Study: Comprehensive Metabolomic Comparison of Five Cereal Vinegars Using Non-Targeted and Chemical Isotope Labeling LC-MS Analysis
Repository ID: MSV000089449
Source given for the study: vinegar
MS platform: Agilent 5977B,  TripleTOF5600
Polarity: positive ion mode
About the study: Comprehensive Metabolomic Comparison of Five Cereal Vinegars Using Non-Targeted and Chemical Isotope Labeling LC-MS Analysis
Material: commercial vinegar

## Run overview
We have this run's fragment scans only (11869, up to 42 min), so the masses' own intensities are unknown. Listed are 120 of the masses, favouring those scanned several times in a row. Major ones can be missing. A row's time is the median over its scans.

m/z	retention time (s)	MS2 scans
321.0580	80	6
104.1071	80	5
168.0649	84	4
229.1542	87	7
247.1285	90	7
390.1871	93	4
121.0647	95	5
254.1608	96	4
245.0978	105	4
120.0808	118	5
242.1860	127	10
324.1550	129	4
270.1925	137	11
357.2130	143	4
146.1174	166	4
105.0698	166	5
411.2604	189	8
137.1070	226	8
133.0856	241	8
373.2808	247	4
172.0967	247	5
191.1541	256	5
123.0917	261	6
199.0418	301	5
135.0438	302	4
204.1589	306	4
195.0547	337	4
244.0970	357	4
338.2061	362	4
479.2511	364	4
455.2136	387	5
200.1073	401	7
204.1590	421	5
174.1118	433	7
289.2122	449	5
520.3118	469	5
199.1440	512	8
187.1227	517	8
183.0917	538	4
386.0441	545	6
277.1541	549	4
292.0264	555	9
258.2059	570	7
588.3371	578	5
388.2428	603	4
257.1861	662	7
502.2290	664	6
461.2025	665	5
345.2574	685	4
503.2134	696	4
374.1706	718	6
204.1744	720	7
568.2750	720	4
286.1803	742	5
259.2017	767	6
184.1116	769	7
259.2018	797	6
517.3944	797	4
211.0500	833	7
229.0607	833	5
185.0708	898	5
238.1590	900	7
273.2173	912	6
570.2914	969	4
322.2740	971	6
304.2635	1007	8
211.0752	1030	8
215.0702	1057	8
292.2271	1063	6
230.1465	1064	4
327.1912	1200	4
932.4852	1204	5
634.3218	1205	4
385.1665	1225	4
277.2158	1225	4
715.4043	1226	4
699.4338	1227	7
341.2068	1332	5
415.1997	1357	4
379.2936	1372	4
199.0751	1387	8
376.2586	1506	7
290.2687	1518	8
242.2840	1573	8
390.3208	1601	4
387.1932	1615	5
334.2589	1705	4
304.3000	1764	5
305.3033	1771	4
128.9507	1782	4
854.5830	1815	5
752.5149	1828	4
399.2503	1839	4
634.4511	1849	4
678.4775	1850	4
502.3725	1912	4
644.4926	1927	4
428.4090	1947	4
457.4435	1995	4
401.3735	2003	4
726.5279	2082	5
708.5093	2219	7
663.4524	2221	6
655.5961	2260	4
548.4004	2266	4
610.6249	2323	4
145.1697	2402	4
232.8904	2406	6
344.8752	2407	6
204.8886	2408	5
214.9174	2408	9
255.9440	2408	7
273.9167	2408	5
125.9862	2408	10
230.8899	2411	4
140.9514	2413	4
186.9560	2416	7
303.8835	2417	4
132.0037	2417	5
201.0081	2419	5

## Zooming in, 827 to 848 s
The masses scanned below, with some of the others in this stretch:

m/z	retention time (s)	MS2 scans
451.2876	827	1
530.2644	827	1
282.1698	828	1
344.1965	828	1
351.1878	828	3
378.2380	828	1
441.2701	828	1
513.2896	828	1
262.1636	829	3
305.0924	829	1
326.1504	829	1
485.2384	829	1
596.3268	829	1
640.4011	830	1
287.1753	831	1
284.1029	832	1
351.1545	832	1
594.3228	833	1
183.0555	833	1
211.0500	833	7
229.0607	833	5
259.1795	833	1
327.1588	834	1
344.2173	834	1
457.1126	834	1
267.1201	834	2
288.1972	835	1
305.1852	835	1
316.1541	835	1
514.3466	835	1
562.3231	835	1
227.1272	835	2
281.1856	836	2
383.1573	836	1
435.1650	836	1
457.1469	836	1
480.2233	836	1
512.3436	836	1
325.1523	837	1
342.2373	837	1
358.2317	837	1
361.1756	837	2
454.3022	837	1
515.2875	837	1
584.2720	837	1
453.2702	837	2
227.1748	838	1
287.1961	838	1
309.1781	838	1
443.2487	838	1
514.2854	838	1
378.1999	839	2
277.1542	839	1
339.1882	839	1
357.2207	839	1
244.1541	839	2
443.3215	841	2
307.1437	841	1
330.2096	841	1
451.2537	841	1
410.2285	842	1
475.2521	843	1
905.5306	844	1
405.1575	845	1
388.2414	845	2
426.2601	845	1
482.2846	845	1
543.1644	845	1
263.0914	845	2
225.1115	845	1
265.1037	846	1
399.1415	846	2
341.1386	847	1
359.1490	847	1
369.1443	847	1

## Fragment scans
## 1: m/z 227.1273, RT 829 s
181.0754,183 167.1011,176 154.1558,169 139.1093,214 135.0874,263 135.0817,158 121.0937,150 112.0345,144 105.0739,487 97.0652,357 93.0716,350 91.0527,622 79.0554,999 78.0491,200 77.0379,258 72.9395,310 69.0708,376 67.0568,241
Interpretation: Composition C12H19O4+; not identified further. Some main peaks are unassigned, so the spectrum may be mixed.

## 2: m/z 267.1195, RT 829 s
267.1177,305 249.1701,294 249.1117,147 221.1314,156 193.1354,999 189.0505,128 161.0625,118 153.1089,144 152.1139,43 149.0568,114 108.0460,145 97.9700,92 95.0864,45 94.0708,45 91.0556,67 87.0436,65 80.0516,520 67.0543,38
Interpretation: Composition C12H20NaO5+; not identified further. This ion alone may not settle the call. Some main peaks are unassigned, so the spectrum may be mixed.

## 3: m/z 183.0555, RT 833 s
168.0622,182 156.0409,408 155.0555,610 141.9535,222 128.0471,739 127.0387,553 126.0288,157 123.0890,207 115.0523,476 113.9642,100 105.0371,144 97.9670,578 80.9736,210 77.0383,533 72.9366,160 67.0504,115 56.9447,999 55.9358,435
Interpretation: Composition C11H7N2O+; not identified further. May be an in-source fragment. Some main peaks are unassigned, so the spectrum may be mixed.

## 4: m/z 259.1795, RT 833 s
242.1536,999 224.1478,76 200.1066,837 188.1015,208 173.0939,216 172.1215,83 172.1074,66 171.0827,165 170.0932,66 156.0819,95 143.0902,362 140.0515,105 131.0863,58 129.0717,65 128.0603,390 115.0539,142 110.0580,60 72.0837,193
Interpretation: Losses from the precursor: NH3 to 242.1536, C3H9N to 200.1066. By mass alone: 156.0819 C11H10N+, 131.0863 C10H11+, 115.0539 C9H7+.

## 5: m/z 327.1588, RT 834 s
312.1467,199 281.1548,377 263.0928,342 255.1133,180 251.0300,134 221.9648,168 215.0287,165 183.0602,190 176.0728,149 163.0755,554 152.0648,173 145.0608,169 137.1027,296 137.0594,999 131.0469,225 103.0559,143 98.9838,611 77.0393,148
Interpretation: Composition C20H23O4+; not identified further.

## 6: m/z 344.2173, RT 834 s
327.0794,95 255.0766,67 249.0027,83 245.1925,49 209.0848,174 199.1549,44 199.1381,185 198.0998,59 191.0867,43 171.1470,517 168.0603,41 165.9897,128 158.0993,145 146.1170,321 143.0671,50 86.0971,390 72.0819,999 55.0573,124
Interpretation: By mass alone: 86.0971 C5H12N+, 72.0819 C4H10N+.

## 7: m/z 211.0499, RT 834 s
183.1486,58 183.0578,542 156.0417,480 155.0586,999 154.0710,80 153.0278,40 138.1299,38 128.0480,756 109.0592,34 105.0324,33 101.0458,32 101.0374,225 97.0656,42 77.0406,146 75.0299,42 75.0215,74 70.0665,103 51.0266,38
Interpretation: Composition C12H7N2O2+; not identified further. This ion alone may not settle the call. Some main peaks are unassigned, so the spectrum may be mixed.

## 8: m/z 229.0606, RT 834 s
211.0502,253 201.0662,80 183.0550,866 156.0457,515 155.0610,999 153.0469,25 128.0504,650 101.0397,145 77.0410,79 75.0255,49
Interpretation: Composition C12H9N2O3+; not identified further. Confidence 1.00.
Peak assignments:
101.0397 = C8H5+ loss of C4H4N2O3
128.0504 = C9H6N+ loss of C3H3NO3
155.0610 = C10H7N2+ loss of C2H2O3
156.0457 = C10H6NO+ loss of C2H3NO2
183.0550 = C11H7N2O+ loss of CH2O2
201.0662 = C11H9N2O2+ loss of CO
211.0502 = C12H7N2O2+ loss of H2O

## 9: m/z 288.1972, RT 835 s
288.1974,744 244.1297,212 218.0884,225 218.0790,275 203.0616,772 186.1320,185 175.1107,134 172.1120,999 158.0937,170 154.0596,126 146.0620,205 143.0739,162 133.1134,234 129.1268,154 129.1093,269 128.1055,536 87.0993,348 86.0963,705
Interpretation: By mass alone: 172.1120 C12H14N+, 86.0963 C5H12N+.

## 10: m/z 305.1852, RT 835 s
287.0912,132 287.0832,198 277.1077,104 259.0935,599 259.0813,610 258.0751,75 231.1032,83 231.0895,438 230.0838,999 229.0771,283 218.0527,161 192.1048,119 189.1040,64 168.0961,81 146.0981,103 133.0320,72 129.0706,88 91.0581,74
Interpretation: Tentative composition C17H25N2O3+. Some main peaks are unassigned, so the spectrum may be mixed.

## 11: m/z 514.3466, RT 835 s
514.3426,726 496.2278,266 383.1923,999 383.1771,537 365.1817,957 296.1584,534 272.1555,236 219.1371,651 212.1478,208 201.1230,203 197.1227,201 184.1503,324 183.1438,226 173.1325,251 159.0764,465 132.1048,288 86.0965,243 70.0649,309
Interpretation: By mass alone: 173.1325 C13H17+, 86.0965 C5H12N+, 70.0649 C4H8N+.

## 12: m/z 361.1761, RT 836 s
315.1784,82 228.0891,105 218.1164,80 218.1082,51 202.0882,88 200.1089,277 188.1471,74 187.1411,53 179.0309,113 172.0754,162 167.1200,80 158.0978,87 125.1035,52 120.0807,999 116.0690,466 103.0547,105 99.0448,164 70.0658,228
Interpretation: C19H25N2O5+; most likely C19H24N2O5 as [M+H]+. No structure assigned. Confidence 0.88. Likely class: Carboxylic acids and derivatives.
Peak assignments:
70.0658 = C4H8N+
99.0448 = C5H7O2+
103.0547 = C8H7+
120.0807 = C8H10N+
158.0978 = C11H12N+
172.0754 = C11H10NO+ loss of C8H15NO4
218.1164 = C13H16NO2+ loss of C6H9NO3

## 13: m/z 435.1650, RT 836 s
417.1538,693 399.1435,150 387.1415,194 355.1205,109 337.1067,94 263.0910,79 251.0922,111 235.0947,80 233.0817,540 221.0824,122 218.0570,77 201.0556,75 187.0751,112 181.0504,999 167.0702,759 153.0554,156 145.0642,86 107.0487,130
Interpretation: C22H27O9+; most likely C22H26O9 as [M+H]+. No structure assigned. Confidence 0.97. Likely class: Furanoid lignans.
Peak assignments:
107.0487 = C7H7O+
145.0642 = C10H9O+
153.0554 = C8H9O3+
167.0702 = C9H11O3+
181.0504 = C9H9O4+
187.0751 = C12H11O2+
201.0556 = C12H9O3+
221.0824 = C12H13O4+
233.0817 = C13H13O4+
251.0922 = C13H15O5+ loss of C9H12O4
263.0910 = C14H15O5+ loss of C8H12O4
337.1067 = C20H17O5+
355.1205 = C20H19O6+
387.1415 = C21H23O7+ loss of CH4O2
399.1435 = C22H23O7+ loss of 2 H2O
417.1538 = C22H25O8+ loss of H2O
Candidates for C22H26O9 [M+H]+, with the chance of each:
0.45 Ciwujiatone, COc1cc(C(=O)C2COC(c3cc(OC)c(O)c(OC)c3)C2CO)cc(OC)c1O
0.03 COc1cc(C2OCC3C2COC3(O)c2cc(OC)c(O)c(OC)c2)cc(OC)c1O (in silico)
0.52 none of these

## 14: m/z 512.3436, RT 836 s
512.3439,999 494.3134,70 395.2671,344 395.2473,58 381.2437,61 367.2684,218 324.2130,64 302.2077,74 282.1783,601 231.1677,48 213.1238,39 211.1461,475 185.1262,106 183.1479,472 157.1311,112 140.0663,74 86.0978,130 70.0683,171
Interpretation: C25H46N5O6+; most likely C25H45N5O6 as [M+H]+. No structure assigned. Confidence 0.97. Likely class: Polypeptides.
Peak assignments:
213.1238 = C10H17N2O3+
282.1783 = C9H24N5O5+
302.2077 = C14H28N3O4+
324.2130 = C13H30N3O6+ loss of C12H16N2
395.2473 = C23H31N4O2+
395.2671 = C20H35N4O4+ loss of C5H11NO2
512.3439 = C25H46N5O6+ precursor

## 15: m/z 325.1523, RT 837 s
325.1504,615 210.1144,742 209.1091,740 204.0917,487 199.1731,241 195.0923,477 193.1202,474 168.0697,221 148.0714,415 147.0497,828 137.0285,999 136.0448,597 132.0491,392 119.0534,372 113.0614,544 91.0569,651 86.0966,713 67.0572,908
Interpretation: Tentative composition C14H26KN2O4+. This ion alone may not settle the call.

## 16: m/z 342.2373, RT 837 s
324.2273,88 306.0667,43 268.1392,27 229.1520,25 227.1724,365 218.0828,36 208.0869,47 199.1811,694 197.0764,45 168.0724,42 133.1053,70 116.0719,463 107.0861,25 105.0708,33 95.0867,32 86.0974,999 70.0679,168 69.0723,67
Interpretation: Tentatively Ile-Ile-Pro, CCC(C)C(N)C(=O)NC(C(=O)N1CCCC1C(=O)O)C(C)CC or a related isomer (C17H31N3O4, [M+H]+). Confidence 0.52. Likely class: Carboxylic acids and derivatives.
Peak assignments:
86.0974 = C5H12N+
116.0719 = C5H10NO2+
199.1811 = C11H23N2O+ loss of C6H9NO3
324.2273 = C17H30N3O3+ loss of H2O
Candidates for C17H31N3O4 [M+H]+, with the chance of each:
0.13 Ile-Ile-Pro, CCC(C)C(N)C(=O)NC(C(=O)N1CCCC1C(=O)O)C(C)CC
0.08 Ile-Leu-Pro, CCC(C)C(N)C(=O)NC(CC(C)C)C(=O)N1CCCC1C(=O)O
0.05 Leu-Ile-Pro, CCC(C)C(NC(=O)C(N)CC(C)C)C(=O)N1CCCC1C(=O)O
0.05 Leu-Leu-Pro, CC(C)CC(N)C(=O)NC(CC(C)C)C(=O)N1CCCC1C(=O)O
0.69 none of these

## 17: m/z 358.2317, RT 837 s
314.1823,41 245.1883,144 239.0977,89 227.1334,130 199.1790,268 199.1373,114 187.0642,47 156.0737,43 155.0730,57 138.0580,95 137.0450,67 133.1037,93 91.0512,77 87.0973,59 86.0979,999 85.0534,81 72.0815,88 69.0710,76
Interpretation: By mass alone: 72.0815 C4H10N+, 69.0710 C5H9+.

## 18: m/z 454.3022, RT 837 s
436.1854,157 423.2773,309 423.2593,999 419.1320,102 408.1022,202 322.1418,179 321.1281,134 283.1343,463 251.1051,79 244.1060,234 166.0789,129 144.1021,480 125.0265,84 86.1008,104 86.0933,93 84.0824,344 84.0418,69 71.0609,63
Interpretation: Losses from the precursor: CH5N to 423.2593. By mass alone: 71.0609 C3H7N2+.

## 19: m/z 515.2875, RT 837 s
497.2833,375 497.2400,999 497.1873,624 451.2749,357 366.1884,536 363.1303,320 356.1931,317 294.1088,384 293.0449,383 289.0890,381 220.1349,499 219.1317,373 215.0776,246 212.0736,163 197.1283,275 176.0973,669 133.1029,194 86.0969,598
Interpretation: Losses from the precursor: CH2O2 + H2O to 451.2749. By mass alone: 86.0969 C5H12N+.

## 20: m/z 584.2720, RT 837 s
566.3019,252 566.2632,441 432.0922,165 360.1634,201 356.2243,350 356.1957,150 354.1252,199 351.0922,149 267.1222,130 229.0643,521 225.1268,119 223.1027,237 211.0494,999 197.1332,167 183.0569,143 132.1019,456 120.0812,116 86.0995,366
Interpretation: Losses from the precursor: H2O to 566.2632. By mass alone: 120.0812 C8H10N+.

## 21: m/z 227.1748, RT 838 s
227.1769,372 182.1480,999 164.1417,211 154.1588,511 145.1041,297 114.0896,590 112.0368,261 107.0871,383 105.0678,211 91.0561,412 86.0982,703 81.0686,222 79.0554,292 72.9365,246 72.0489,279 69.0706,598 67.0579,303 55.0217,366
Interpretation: Tentative composition C12H23N2O2+. Some main peaks are unassigned, so the spectrum may be mixed.

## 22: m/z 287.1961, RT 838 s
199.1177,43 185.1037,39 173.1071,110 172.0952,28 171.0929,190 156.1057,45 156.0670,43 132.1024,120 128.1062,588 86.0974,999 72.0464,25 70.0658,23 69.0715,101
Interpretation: C14H27N2O4+; most likely C14H26N2O4 as [M+H]+. No structure assigned. Confidence 0.98. Likely class: Carboxylic acids and derivatives.
Peak assignments:
86.0974 = C5H12N+
128.1062 = C7H14NO+ loss of C7H13NO3
132.1024 = C6H14NO2+ loss of C8H13NO2
171.0929 = C11H11N2+
173.1071 = C11H13N2+

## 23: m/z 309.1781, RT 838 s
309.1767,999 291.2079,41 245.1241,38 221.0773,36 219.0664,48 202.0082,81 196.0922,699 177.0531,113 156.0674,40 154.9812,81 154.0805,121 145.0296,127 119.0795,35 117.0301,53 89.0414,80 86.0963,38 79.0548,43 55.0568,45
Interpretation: Composition C14H26N2NaO4+; not identified further. This ion alone may not settle the call.

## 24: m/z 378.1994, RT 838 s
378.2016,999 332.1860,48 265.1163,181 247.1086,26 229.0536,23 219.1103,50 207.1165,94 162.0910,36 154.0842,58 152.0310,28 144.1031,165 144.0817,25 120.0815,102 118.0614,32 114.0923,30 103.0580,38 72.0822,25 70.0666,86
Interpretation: Tentative composition C19H28N3O5+. This spectrum alone may not be enough to confirm it. Confidence 0.62.
Peak assignments:
114.0923 = C6H12NO+
118.0614 = C3H8N3O2+
120.0815 = C8H10N+
144.0817 = C10H10N+
144.1031 = C7H14NO2+
162.0910 = C10H12NO+
207.1165 = C16H15+
247.1086 = C13H15N2O3+ loss of C6H13NO2
265.1163 = C13H17N2O4+ loss of C6H11NO
378.2016 = C19H28N3O5+ precursor
Candidates for C19H27N3O5 [M+H]+, with the chance of each:
0.40 Tyr-Pro-Val, CC(C)C(NC(=O)C1CCCN1C(=O)C(N)Cc1ccc(O)cc1)C(=O)O
0.60 none of these

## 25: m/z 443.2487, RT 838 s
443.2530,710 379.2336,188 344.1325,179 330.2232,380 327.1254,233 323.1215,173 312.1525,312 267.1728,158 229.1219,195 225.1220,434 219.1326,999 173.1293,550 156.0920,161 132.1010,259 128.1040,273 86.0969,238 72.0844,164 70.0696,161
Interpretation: Tentative composition C20H35N4O7+. Confidence 0.54.
Peak assignments:
86.0969 = C5H12N+
132.1010 = C6H14NO2+
173.1293 = C8H17N2O2+
219.1326 = C9H19N2O4+
225.1220 = C11H17N2O3+
229.1219 = C15H17O2+
379.2336 = C19H31N4O4+ loss of CH2O2 + H2O
443.2530 = C20H35N4O7+ precursor

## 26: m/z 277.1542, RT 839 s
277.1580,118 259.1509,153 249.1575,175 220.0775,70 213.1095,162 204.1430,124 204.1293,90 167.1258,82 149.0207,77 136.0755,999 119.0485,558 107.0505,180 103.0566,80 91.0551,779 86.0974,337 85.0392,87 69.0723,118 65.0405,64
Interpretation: C15H21N2O3+; most likely C15H20N2O3 as [M+H]+. No structure assigned. Confidence 0.77. Likely class: Carboxylic acids and derivatives.
Peak assignments:
85.0392 = C3H5N2O+ loss of C12H16O2
86.0974 = C5H12N+ loss of C10H9NO3
91.0551 = C7H7+ loss of C8H14N2O3
107.0505 = C7H7O+ loss of C8H14N2O2
119.0485 = C8H7O+ loss of C7H14N2O2
136.0755 = C8H10NO+ loss of C7H11NO2
277.1580 = C15H21N2O3+ precursor
Candidates, with the chance of each:
0.09 Cyclo(Tyr-Leu), CC(C)CC1NC(=O)C(Cc2ccc(O)cc2)NC1=O as [M+H]+
0.04 H-Tyr-Ile-OH, CCC(C)C(NC(=O)C(N)Cc1ccc(O)cc1)C(=O)O as [M+H-H2O]+
0.04 CCC(C)C1NC(=O)C(Cc2ccc(O)cc2)NC1=O as [M+H]+
0.83 none of these

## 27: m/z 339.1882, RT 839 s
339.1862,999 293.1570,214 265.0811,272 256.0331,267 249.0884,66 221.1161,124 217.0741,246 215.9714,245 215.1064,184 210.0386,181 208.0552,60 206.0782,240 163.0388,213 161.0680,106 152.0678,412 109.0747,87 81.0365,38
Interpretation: C15H28N2NaO5+; most likely C15H28N2O5 as [M+Na]+. No structure assigned. Confidence 0.85. Likely class: Carboxylic acids and derivatives. This ion alone may not settle the call.
Peak assignments:
109.0747 = C4H10N2Na+
152.0678 = C6H11NNaO2+ loss of C9H17NO3
161.0680 = C7H10N2NaO+ loss of C8H18O4
163.0388 = C9H7O3+
206.0782 = C9H13NNaO3+ loss of C6H15NO2
210.0386 = C7H9NNaO5+ loss of C8H19N
215.1064 = C14H15O2+
339.1862 = C15H28N2NaO5+ precursor

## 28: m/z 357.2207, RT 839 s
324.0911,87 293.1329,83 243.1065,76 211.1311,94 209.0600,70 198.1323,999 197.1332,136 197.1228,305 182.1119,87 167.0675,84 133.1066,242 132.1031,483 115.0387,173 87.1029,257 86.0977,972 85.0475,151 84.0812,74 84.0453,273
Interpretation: By mass alone: 132.1031 C6H14NO2+, 115.0387 C5H7O3+, 86.0977 C5H12N+, 84.0812 C5H10N+, 84.0453 C4H6NO+. Tentative formulas, best first: C18H33N2O3S+, score 0.13.

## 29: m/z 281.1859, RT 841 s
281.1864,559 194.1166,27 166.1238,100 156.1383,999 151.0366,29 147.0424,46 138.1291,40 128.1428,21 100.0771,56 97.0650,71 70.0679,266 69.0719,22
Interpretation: C15H25N2O3+; most likely C15H24N2O3 as [M+H]+. No structure assigned. Confidence 0.74. Likely class: Carboxylic acids and derivatives.
Peak assignments:
97.0650 = C6H9O+ loss of C9H16N2O2
156.1383 = C9H18NO+ loss of C6H7NO2
166.1238 = C10H16NO+ loss of C5H9NO2
281.1864 = C15H25N2O3+ precursor

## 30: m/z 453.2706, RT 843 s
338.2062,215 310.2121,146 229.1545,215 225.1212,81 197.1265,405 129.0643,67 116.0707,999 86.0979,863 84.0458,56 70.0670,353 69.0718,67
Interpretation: Composition C22H37N4O6+; not identified further. A better scan would help confirm this.

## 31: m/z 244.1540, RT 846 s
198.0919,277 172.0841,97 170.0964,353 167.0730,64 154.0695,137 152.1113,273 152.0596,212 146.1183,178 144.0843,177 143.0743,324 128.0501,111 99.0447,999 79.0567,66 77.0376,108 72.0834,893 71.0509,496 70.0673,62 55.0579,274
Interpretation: By mass alone: 146.1183 C7H16NO2+.

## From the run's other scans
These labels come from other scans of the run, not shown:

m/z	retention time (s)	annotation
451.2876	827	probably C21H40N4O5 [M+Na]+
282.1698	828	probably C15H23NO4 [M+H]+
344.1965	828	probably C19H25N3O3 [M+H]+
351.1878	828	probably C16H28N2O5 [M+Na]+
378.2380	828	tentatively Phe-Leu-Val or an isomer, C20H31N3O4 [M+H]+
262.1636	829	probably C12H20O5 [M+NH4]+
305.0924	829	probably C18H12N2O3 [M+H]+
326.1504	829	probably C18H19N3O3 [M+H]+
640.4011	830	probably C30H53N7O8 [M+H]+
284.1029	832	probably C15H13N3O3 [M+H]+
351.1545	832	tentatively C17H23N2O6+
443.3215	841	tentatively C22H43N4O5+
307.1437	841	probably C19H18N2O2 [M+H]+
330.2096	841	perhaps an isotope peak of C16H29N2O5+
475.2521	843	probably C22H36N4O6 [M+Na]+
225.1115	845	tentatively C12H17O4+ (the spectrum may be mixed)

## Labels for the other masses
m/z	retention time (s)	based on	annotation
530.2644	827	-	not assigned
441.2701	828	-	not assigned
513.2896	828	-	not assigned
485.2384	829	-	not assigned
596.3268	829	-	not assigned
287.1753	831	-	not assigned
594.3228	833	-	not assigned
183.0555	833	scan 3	probably C11H7N2O+ (the spectrum may be mixed)
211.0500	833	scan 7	probably C12H7N2O2+ (the spectrum may be mixed)
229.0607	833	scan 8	C12H9N2O3+
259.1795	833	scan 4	not assigned
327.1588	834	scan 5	probably C20H23O4+
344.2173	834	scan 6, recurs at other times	not assigned (perhaps background, or a peak's tail)
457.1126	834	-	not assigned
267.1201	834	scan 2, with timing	probably [M+Na]+ of the molecule that gives 262.1636 (C12H20O5)
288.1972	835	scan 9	not assigned
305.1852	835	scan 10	tentatively C17H25N2O3+ (the spectrum may be mixed)
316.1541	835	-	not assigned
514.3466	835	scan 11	not assigned
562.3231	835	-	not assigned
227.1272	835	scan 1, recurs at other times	probably C12H19O4+ (the spectrum may be mixed) (perhaps background, or a peak's tail)
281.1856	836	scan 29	probably C15H24N2O3 [M+H]+
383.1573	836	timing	probably [M+Na]+ of the molecule that gives 361.1756 (C19H24N2O5)
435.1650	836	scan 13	probably C22H26O9 [M+H]+
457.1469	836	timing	probably [M+Na]+ of the molecule that gives 435.1650 (C22H26O9)
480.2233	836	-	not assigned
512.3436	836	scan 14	probably C25H45N5O6 [M+H]+
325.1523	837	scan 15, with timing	probably [M+K]+ of the molecule that gives 287.1961 (C14H26N2O4)
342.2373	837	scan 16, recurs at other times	tentatively Ile-Ile-Pro or an isomer, C17H31N3O4 [M+H]+ (perhaps background, or a peak's tail)
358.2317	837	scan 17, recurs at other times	not assigned (perhaps background, or a peak's tail)
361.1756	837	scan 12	probably C19H24N2O5 [M+H]+
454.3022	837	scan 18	not assigned
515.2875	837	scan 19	not assigned
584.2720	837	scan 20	not assigned
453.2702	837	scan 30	probably C22H37N4O6+
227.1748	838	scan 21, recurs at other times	tentatively C12H23N2O2+ (the spectrum may be mixed) (perhaps background, or a peak's tail)
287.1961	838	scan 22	probably C14H26N2O4 [M+H]+
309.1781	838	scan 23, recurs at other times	probably C14H26N2NaO4+ (perhaps background, or a peak's tail)
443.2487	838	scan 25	tentatively C20H35N4O7+
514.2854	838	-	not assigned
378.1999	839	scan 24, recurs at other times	tentatively C19H28N3O5+ (perhaps background, or a peak's tail)
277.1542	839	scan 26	probably C15H20N2O3 [M+H]+
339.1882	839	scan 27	probably C15H28N2O5 [M+Na]+
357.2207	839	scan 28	not assigned
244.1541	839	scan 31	not assigned
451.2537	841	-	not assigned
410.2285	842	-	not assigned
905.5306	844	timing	probably [2M+H]+ of the molecule that gives 475.2521 (C22H36N4O6)
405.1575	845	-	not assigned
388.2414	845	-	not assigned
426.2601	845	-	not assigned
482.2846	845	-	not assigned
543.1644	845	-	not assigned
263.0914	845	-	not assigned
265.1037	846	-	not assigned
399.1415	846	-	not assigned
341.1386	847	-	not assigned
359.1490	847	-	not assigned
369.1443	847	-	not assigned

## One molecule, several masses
- At 829 s, 2 masses probably come from one molecule, C12H20O5: 262.1636 [M+NH4]+ and 267.1201 [M+Na]+.
- At 836 s, 2 masses probably come from one molecule, C22H26O9: 435.1650 [M+H]+ and 457.1469 [M+Na]+.
- At 837 s, 2 masses probably come from one molecule, C19H24N2O5: 361.1756 [M+H]+ and 383.1573 [M+Na]+.
- At 838 s, 2 masses probably come from one molecule, C14H26N2O4: 287.1961 [M+H]+ and 325.1523 [M+K]+.
- At 843 s, 2 masses probably come from one molecule, C22H36N4O6: 475.2521 [M+Na]+ and 905.5306 [2M+H]+.